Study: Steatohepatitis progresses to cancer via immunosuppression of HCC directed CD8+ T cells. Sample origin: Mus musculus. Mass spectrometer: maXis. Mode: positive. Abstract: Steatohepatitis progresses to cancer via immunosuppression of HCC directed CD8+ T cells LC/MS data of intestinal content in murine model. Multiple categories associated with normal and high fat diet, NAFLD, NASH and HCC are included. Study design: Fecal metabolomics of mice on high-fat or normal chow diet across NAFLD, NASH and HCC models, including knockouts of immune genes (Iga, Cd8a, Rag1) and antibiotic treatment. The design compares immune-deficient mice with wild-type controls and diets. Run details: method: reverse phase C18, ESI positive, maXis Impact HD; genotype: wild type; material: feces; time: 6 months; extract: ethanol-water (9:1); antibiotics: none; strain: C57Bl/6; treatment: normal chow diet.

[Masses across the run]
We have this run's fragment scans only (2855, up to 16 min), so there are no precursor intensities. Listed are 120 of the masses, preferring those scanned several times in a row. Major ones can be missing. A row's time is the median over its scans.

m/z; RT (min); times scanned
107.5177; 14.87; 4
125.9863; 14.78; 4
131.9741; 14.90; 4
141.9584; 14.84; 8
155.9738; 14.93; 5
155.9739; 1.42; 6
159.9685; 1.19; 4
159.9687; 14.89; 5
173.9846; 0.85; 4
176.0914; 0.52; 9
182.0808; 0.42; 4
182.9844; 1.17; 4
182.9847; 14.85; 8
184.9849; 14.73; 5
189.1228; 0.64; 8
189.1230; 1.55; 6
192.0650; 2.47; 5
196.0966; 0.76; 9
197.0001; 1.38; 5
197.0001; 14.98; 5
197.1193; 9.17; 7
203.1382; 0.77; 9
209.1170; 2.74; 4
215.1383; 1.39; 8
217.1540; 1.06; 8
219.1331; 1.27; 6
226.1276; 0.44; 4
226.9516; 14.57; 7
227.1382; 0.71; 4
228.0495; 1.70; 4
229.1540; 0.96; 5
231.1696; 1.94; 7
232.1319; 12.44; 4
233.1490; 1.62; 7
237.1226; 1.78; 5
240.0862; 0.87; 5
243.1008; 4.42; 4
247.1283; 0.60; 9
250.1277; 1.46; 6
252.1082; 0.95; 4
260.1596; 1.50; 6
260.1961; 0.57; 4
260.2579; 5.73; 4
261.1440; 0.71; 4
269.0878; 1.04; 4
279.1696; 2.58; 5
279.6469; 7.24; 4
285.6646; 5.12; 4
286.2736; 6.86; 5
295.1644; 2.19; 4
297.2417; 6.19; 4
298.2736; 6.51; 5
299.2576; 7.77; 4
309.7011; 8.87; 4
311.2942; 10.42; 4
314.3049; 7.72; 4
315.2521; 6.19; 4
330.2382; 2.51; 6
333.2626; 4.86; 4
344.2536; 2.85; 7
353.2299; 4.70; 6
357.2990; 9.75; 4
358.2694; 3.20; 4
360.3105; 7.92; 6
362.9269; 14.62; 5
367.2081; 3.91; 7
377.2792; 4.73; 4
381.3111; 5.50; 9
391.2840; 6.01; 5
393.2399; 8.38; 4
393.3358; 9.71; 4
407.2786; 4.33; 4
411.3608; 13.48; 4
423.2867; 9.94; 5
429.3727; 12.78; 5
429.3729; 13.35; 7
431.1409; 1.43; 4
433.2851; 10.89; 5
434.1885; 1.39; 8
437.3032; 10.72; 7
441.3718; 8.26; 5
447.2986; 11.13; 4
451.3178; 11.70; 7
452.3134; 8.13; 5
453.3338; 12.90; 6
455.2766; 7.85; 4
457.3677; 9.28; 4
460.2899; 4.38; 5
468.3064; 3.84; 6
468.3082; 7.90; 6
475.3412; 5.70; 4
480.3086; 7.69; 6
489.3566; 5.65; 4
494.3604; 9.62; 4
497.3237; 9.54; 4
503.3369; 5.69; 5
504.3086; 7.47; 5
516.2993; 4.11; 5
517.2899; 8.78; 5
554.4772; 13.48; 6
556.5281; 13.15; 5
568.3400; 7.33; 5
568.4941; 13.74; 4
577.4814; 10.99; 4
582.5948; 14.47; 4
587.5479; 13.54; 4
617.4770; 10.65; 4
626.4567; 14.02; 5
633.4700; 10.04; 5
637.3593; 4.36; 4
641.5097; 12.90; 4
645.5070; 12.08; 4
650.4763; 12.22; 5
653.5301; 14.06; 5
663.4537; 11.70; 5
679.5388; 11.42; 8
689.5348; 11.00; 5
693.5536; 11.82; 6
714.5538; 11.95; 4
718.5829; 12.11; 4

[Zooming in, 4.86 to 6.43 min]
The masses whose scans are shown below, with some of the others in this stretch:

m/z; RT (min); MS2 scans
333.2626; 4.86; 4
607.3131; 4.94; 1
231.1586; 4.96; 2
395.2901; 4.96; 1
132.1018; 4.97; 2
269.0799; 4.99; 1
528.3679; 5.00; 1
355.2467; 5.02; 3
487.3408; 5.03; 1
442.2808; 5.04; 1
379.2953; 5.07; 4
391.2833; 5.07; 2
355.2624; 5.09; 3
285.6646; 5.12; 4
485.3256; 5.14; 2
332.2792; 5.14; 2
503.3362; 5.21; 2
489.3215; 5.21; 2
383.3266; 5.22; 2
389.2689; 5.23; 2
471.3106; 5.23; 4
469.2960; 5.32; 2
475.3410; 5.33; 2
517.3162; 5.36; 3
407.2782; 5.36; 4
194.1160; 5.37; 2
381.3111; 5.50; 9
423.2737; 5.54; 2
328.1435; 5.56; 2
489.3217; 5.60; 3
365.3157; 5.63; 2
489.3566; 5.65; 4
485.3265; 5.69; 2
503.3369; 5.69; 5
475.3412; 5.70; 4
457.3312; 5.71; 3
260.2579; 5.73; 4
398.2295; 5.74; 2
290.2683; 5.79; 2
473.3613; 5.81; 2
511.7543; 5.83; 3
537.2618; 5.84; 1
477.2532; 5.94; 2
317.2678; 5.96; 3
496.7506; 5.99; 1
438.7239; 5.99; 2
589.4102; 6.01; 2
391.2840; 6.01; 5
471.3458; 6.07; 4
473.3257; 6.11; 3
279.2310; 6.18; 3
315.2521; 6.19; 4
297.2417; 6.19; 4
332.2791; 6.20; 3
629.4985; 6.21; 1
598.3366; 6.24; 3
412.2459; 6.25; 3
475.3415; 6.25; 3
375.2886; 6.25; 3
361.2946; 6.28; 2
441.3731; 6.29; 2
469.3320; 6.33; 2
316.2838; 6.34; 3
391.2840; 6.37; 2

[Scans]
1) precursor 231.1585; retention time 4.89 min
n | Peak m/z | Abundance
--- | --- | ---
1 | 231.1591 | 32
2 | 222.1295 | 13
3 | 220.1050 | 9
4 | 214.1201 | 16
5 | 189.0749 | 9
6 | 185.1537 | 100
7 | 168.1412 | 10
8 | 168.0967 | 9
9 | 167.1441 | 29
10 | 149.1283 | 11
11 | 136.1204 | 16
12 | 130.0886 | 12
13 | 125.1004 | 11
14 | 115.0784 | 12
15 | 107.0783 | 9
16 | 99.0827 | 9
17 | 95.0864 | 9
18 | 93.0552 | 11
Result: Ion formula C12H23O4+; adduct and structure open.

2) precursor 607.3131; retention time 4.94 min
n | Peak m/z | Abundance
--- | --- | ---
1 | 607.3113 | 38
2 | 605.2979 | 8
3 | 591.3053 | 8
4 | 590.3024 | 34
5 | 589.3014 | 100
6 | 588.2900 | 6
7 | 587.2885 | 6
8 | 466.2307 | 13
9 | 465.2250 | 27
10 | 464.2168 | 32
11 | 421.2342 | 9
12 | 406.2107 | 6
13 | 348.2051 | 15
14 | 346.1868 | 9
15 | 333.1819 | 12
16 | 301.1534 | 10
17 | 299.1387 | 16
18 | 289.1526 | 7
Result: Likely formula C33H42N4O7 ([M+H]+, ion C33H43N4O7+). (p = 0.87). Likely class: Tetrapyrroles and derivatives. A better scan would help confirm this.
Peak formulas, by exact mass: m/z 607.3113 precursor | m/z 589.3014 C33H41N4O6+ (H2O lost) | m/z 465.2250 C28H33O6+ | m/z 464.2168 C26H30N3O5+ | m/z 421.2342 C22H33N2O6+ | m/z 406.2107 C24H28N3O3+ | m/z 348.2051 C22H26N3O+ | m/z 346.1868 C16H28NO7+ | m/z 333.1819 C18H25N2O4+ | m/z 301.1534 C17H21N2O3+ | m/z 299.1387 C17H19N2O3+

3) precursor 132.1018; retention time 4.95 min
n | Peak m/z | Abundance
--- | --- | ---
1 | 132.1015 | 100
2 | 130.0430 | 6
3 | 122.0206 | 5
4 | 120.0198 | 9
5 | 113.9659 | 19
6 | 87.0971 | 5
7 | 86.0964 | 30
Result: Ion formula C6H14NO2+; adduct and structure open. A better scan would help confirm this.

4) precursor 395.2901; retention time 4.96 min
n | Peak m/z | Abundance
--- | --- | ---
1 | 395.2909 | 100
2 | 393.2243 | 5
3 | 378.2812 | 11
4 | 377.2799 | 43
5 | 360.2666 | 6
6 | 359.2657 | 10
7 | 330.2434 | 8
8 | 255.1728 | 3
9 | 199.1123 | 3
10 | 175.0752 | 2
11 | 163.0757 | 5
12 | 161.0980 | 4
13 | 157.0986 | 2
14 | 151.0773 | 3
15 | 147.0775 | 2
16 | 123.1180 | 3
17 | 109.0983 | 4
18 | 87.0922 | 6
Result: Likely formula C22H38N2O4 ([M+H]+, ion C22H39N2O4+). A better scan would help confirm this. (p = 0.74).
Peak formulas, by exact mass: m/z 395.2909 precursor | m/z 377.2799 C22H37N2O3+ (H2O lost) | m/z 330.2434 C21H32NO2+ | m/z 199.1123 C14H15O+ | m/z 175.0752 C11H11O2+ | m/z 163.0757 C10H11O2+ | m/z 87.0922 C4H11N2+

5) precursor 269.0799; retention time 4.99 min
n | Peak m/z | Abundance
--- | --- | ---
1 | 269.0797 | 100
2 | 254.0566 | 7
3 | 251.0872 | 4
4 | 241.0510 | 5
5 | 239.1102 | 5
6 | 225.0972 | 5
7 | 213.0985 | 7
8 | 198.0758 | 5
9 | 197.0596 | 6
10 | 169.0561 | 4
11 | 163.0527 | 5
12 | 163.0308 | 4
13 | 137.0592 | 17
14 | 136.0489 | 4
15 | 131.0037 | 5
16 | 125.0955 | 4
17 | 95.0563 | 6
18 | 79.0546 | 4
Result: Tentative composition C16H13O4+.

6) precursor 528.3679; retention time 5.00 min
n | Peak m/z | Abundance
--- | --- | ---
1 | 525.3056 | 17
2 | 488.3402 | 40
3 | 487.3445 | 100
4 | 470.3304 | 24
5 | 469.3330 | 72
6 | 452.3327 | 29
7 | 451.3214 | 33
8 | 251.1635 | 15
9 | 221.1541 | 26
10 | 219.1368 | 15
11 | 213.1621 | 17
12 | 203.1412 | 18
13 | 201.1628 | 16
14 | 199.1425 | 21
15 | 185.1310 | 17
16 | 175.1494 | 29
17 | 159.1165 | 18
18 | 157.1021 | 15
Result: Tentative composition C32H50NO5+. (p = 0.56).
Peak formulas, by exact mass: m/z 487.3445 C30H47O5+ (C2H3N lost) | m/z 469.3330 C30H45O4+ (C2H5NO lost) | m/z 451.3214 C30H43O3+ (C2H7NO2 lost) | m/z 251.1635 C15H23O3+ | m/z 221.1541 C14H21O2+ | m/z 219.1368 C14H19O2+ | m/z 201.1628 C15H21+ | m/z 159.1165 C12H15+

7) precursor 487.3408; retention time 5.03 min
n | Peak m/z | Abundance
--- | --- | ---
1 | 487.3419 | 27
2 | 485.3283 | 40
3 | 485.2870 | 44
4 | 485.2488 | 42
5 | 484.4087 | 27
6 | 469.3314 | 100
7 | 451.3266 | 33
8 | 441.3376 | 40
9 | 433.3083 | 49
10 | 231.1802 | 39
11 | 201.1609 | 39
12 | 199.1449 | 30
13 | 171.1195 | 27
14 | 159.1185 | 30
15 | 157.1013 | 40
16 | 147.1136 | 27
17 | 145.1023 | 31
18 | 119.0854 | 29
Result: Ion formula C30H47O5+; adduct and structure open.

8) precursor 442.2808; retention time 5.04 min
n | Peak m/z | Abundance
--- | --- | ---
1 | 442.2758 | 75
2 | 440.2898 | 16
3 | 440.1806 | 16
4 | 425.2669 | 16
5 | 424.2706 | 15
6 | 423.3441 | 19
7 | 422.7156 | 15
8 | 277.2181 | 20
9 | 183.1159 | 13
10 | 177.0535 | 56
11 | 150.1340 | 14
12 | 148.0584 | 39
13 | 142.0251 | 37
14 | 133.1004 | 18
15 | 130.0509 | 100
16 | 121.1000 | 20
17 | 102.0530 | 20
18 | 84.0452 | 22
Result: Mass differences fit H2O to 424.2706. Fragments with one fitting formula: 133.1004 C10H13+, 84.0452 C4H6NO+. Possible markers: 84.0452 (glutamate or glutamine fragment). Formula: undetermined. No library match.

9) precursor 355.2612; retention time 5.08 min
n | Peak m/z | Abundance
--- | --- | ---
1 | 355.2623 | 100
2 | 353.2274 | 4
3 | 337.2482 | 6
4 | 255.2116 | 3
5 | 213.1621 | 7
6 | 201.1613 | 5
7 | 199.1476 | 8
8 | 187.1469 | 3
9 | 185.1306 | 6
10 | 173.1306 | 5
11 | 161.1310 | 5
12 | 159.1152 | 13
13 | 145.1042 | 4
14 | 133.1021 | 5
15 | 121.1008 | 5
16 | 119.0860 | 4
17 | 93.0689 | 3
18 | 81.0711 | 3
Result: Ion formula C24H35O2+; adduct and structure open.

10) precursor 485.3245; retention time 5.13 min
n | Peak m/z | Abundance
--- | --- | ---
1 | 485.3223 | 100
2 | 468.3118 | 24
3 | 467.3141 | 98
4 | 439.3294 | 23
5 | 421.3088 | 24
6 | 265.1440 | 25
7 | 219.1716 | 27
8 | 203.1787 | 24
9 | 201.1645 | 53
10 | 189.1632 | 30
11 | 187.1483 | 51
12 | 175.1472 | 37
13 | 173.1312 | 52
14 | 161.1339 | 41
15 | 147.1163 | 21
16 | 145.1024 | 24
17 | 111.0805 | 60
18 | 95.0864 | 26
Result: Likely formula C30H44O5 ([M+H]+, ion C30H45O5+). (p = 0.79).
Peak formulas, by exact mass: m/z 485.3223 precursor | m/z 467.3141 C30H43O4+ (H2O lost) | m/z 421.3088 C29H41O2+ (CH2O2 + H2O lost) | m/z 265.1440 C15H21O4+ | m/z 203.1787 C15H23+ | m/z 201.1645 C15H21+ | m/z 189.1632 C14H21+ | m/z 187.1483 C14H19+ | m/z 175.1472 C13H19+ | m/z 147.1163 C11H15+ | m/z 111.0805 C7H11O+ | m/z 95.0864 C7H11+

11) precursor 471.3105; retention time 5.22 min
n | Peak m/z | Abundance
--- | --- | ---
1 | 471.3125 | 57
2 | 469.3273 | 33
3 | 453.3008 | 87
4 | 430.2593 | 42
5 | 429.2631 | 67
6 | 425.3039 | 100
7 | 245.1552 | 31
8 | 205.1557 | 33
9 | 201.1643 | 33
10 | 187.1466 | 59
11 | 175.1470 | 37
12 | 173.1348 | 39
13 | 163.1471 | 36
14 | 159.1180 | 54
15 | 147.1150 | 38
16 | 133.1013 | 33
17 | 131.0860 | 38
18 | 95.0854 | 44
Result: Ion formula C29H43O5+; adduct and structure open. (p = 0.91).
Peak formulas, by exact mass: m/z 471.3125 precursor | m/z 453.3008 C29H41O4+ (H2O lost) | m/z 429.2631 C26H37O5+ (C3H6 lost) | m/z 425.3039 C28H41O3+ (CH2O2 lost) | m/z 201.1643 C15H21+ | m/z 175.1470 C13H19+ | m/z 163.1471 C12H19+ | m/z 133.1013 C10H13+ | m/z 131.0860 C10H11+ | m/z 95.0854 C7H11+

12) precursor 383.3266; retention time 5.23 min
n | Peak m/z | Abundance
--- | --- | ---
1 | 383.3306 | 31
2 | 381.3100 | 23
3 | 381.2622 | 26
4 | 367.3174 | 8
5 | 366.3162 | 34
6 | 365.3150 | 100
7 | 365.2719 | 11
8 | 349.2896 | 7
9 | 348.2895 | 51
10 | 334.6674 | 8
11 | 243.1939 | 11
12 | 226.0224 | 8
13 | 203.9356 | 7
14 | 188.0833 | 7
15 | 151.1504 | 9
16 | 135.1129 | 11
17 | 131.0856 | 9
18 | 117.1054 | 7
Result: Tentative composition C22H43N2O3+. (p = 0.59).
Peak formulas, by exact mass: m/z 383.3306 precursor | m/z 365.3150 C22H41N2O2+ (H2O lost) | m/z 348.2895 C22H38NO2+ (H2O + NH3 lost) | m/z 243.1939 C14H27O3+ | m/z 135.1129 C5H15N2O2+ | m/z 131.0856 C10H11+

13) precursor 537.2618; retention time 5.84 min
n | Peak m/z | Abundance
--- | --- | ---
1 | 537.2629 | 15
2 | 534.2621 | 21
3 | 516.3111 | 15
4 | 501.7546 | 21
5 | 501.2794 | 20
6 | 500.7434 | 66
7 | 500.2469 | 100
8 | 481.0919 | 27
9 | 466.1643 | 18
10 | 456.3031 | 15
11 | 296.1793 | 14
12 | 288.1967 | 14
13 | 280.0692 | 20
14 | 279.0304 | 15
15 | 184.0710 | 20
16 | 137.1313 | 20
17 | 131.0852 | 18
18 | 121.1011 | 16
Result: Fragments with one fitting formula: 131.0852 C10H11+, 121.1011 C9H13+. Formula: undetermined. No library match.

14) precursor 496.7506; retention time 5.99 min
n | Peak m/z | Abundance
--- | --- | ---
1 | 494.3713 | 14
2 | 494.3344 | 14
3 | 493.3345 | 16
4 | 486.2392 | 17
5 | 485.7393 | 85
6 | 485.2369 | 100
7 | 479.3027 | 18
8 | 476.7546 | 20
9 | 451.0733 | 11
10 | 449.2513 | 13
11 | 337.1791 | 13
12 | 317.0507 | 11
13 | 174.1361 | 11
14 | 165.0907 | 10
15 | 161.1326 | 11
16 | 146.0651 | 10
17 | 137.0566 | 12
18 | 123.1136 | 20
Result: Fragments with one fitting formula: 161.1326 C12H17+. Formula: undetermined. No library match.

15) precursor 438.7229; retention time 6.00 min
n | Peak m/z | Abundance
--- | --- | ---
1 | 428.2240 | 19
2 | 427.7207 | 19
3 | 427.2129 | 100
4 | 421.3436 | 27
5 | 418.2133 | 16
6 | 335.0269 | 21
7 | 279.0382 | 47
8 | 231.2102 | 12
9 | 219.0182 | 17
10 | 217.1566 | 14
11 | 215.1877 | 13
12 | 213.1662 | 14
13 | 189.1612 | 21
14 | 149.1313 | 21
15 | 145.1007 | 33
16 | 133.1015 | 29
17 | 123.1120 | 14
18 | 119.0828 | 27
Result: Fragments with one fitting formula: 145.1007 C11H13+, 133.1015 C10H13+. Formula: undetermined. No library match.

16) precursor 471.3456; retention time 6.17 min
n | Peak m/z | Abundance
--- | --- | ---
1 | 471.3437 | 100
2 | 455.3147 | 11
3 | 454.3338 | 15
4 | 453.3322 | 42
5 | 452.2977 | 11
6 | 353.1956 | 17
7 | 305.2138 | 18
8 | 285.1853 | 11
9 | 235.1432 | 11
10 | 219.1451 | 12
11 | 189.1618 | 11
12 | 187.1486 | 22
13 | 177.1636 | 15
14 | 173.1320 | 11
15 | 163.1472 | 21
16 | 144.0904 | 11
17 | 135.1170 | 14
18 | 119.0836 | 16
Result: Ion formula C30H47O4+; adduct and structure open.

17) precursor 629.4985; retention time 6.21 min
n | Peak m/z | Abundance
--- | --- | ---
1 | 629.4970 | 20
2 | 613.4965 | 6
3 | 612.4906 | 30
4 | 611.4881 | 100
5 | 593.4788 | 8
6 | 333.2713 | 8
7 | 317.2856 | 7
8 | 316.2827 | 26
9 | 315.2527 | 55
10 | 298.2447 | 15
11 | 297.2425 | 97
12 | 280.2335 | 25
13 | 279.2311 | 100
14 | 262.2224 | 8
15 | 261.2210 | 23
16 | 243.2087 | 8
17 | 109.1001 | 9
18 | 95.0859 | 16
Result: Ion formula C36H69O8+; adduct and structure open. (p = 0.93).
Peak formulas, by exact mass: m/z 629.4970 precursor | m/z 611.4881 C36H67O7+ (H2O lost) | m/z 593.4788 C36H65O6+ (2 H2O lost) | m/z 315.2527 C18H35O4+ | m/z 297.2425 C18H33O3+ | m/z 279.2311 C18H31O2+ | m/z 261.2210 C18H29O+ | m/z 109.1001 C8H13+ | m/z 95.0859 C7H11+

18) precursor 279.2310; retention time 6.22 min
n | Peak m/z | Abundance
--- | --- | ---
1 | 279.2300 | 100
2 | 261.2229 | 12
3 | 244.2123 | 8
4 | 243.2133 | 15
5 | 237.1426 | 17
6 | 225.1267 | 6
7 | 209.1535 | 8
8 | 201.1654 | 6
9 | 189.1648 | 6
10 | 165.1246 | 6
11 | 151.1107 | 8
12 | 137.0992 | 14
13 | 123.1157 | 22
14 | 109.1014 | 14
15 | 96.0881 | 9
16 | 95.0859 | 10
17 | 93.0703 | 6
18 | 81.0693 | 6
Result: Ion formula C18H31O2+; adduct and structure open.

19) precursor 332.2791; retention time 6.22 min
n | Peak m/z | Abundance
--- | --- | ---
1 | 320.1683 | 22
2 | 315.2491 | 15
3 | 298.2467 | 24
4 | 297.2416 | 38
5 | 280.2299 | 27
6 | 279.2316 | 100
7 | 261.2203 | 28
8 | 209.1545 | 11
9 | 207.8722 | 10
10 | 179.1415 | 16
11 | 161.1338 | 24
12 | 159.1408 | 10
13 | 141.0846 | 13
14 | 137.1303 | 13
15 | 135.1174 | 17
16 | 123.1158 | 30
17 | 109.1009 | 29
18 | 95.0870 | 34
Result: Likely formula C18H34O4 ([M+NH4]+, ion C18H38NO4+). A better scan would help confirm this. (p = 0.91).
Peak formulas, by exact mass: m/z 297.2416 C18H33O3+ (H2O + NH3 lost) | m/z 279.2316 C18H31O2+ (2 H2O + NH3 lost) | m/z 261.2203 C18H29O+ | m/z 135.1174 C10H15+ | m/z 123.1158 C9H15+ | m/z 109.1009 C8H13+

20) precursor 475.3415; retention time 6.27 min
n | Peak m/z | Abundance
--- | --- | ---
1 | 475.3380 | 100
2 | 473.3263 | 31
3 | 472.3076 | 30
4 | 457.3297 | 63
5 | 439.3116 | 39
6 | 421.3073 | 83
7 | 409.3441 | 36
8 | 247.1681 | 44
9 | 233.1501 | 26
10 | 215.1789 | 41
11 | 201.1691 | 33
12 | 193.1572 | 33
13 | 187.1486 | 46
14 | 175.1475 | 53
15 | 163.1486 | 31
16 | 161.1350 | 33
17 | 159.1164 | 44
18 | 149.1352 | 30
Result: Tentative composition C29H47O5+.

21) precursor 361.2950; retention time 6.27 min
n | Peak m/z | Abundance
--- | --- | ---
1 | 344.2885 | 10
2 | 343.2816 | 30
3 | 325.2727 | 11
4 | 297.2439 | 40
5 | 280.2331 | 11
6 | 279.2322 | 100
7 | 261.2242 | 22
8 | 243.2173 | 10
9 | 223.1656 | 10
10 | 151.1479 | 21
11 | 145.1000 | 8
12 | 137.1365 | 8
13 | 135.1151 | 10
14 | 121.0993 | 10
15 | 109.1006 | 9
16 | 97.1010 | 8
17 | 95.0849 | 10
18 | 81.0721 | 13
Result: Tentative composition C20H41O5+. A better scan would help confirm this. (p = 0.81).
Peak formulas, by exact mass: m/z 325.2727 C20H37O3+ (2 H2O lost) | m/z 297.2439 C18H33O3+ | m/z 279.2322 C18H31O2+ | m/z 151.1479 C11H19+ | m/z 109.1006 C8H13+ | m/z 97.1010 C7H13+ | m/z 95.0849 C7H11+
Chance of each structure for C20H40O5 [M+H]+: ethyl 9,10,18-trihydroxyoctadecanoate, CCOC(=O)CCCCCCCC(O)C(O)CCCCCCCCO: 0.15 | 12-ethoxy-9,13-dihydroxyoctadecanoic acid, CCCCCC(O)C(CCC(O)CCCCCCCC(=O)O)OCC: 0.06 | ethyl 2,2,3-trihydroxyoctadecanoate, CCCCCCCCCCCCCCCC(O)C(O)(O)C(=O)OCC: 0.04 | 2-hydroxyethyl 9,10-dihydroxyoctadecanoate, CCCCCCCCC(O)C(O)CCCCCCCC(=O)OCCO: 0.03 | ethyl 9,10,12-trihydroxyoctadecanoate, CCCCCCC(O)CC(O)C(O)CCCCCCCC(=O)OCC: 0.03 | not listed: 0.69

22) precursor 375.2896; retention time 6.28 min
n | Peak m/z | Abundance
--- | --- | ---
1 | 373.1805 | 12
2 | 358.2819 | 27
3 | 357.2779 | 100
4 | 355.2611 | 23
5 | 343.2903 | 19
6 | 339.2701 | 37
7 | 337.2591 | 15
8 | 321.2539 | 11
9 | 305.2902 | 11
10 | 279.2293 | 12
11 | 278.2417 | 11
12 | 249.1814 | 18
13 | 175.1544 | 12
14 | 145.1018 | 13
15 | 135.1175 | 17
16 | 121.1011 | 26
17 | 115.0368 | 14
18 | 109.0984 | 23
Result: Ion formula C24H39O3+; adduct and structure open.

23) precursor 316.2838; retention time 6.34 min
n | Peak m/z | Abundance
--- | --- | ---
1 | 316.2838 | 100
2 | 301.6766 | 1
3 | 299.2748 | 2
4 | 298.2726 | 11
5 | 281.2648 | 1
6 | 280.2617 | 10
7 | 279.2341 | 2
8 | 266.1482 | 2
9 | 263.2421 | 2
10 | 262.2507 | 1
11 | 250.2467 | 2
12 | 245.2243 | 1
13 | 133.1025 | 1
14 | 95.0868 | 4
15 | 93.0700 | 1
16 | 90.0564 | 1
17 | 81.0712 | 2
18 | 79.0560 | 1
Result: Likely formula C18H37NO3 ([M+H]+, ion C18H38NO3+).

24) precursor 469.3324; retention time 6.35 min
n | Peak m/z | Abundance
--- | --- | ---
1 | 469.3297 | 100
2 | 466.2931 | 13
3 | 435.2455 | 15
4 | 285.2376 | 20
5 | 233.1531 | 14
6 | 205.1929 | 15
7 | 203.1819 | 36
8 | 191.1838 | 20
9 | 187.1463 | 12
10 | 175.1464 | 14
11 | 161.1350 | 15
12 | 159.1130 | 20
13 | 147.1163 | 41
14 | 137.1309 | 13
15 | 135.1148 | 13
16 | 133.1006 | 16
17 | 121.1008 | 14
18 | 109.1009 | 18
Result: Tentative composition C30H45O4+. A better scan would help confirm this.

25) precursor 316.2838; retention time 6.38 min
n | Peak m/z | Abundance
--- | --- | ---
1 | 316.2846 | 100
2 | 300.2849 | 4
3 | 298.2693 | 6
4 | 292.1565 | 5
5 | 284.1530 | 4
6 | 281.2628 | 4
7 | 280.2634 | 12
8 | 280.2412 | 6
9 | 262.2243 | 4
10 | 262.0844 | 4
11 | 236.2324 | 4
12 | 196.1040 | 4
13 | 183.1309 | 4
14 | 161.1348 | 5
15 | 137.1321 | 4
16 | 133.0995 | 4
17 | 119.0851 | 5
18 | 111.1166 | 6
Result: Ion formula C18H38NO3+; adduct and structure open.

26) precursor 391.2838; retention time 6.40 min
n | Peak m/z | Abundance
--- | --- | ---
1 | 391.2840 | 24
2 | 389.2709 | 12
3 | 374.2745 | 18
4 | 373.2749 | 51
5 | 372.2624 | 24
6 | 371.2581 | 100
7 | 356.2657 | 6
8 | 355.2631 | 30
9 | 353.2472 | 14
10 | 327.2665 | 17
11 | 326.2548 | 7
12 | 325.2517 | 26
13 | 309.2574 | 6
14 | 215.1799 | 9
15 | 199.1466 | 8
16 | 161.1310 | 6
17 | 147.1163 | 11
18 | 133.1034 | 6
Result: Ion formula C24H39O4+; adduct and structure open.

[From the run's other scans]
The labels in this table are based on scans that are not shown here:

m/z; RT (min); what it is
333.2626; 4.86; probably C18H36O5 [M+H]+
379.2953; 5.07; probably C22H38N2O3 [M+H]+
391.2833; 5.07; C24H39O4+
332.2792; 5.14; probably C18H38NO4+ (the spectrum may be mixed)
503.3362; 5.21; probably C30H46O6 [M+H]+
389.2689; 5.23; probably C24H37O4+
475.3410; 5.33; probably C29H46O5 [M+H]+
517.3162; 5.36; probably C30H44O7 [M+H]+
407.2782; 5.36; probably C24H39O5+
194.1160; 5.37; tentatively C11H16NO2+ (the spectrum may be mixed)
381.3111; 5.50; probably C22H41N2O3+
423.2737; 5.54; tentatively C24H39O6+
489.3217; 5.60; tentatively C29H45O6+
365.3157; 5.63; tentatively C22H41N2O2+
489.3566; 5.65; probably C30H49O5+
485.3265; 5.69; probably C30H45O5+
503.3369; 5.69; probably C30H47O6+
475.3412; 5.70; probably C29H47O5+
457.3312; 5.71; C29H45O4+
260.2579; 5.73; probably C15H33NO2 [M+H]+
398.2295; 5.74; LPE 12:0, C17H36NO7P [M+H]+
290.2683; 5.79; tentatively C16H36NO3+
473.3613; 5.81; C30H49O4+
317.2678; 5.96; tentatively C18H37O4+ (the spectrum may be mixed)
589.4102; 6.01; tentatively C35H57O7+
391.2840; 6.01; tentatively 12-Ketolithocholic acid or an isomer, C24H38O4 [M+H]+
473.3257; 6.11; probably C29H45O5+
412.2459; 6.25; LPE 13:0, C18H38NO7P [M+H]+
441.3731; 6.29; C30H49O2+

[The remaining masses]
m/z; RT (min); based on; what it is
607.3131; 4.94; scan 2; probably C33H42N4O7 [M+H]+
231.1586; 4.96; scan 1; probably C12H23O4+
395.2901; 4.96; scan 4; probably C22H38N2O4 [M+H]+
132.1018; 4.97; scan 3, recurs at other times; probably C6H14NO2+ (perhaps background, or a peak's tail)
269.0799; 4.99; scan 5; tentatively C16H13O4+
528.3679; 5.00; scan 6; tentatively C32H50NO5+
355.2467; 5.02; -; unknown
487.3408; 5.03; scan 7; probably C30H47O5+
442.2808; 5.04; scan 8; unknown
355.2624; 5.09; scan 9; probably C24H35O2+
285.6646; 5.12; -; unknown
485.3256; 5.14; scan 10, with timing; probably [M+H-H2O]+ of the molecule that gives 503.3362 (C30H46O6)
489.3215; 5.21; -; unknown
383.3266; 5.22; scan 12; tentatively C22H43N2O3+
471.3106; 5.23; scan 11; C29H43O5+
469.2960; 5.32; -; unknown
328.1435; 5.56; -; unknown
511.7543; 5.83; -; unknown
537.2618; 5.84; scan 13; unknown
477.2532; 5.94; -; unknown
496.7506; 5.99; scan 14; unknown
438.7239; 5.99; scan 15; unknown
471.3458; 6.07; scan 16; probably C30H47O4+
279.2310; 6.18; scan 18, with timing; probably [M+H-2H2O]+ of the molecule that gives 332.2791 (C18H34O4)
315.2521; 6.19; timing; probably [M+H]+ of the molecule that gives 332.2791 (C18H34O4)
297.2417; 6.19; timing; probably [M+H-H2O]+ of the molecule that gives 332.2791 (C18H34O4)
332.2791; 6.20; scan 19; probably C18H34O4 [M+NH4]+
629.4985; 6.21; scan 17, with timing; probably [2M+H]+ of the molecule that gives 332.2791 (C18H34O4)
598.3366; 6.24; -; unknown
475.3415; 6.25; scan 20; tentatively C29H47O5+
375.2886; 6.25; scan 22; probably C24H39O3+
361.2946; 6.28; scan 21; tentatively C20H41O5+
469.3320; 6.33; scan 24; tentatively C30H45O4+
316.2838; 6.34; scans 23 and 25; probably C18H37NO3 [M+H]+
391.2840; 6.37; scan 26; probably C24H39O4+

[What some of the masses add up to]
- At 5.21 min, 2 masses probably come from one molecule, C30H46O6: 503.3362 [M+H]+ and 485.3256 [M+H-H2O]+.
- At 6.20 min, 5 masses probably come from one molecule, C18H34O4: 332.2791 [M+NH4]+, 315.2521 [M+H]+, 297.2417 [M+H-H2O]+, 279.2310 [M+H-2H2O]+ and 629.4985 [2M+H]+.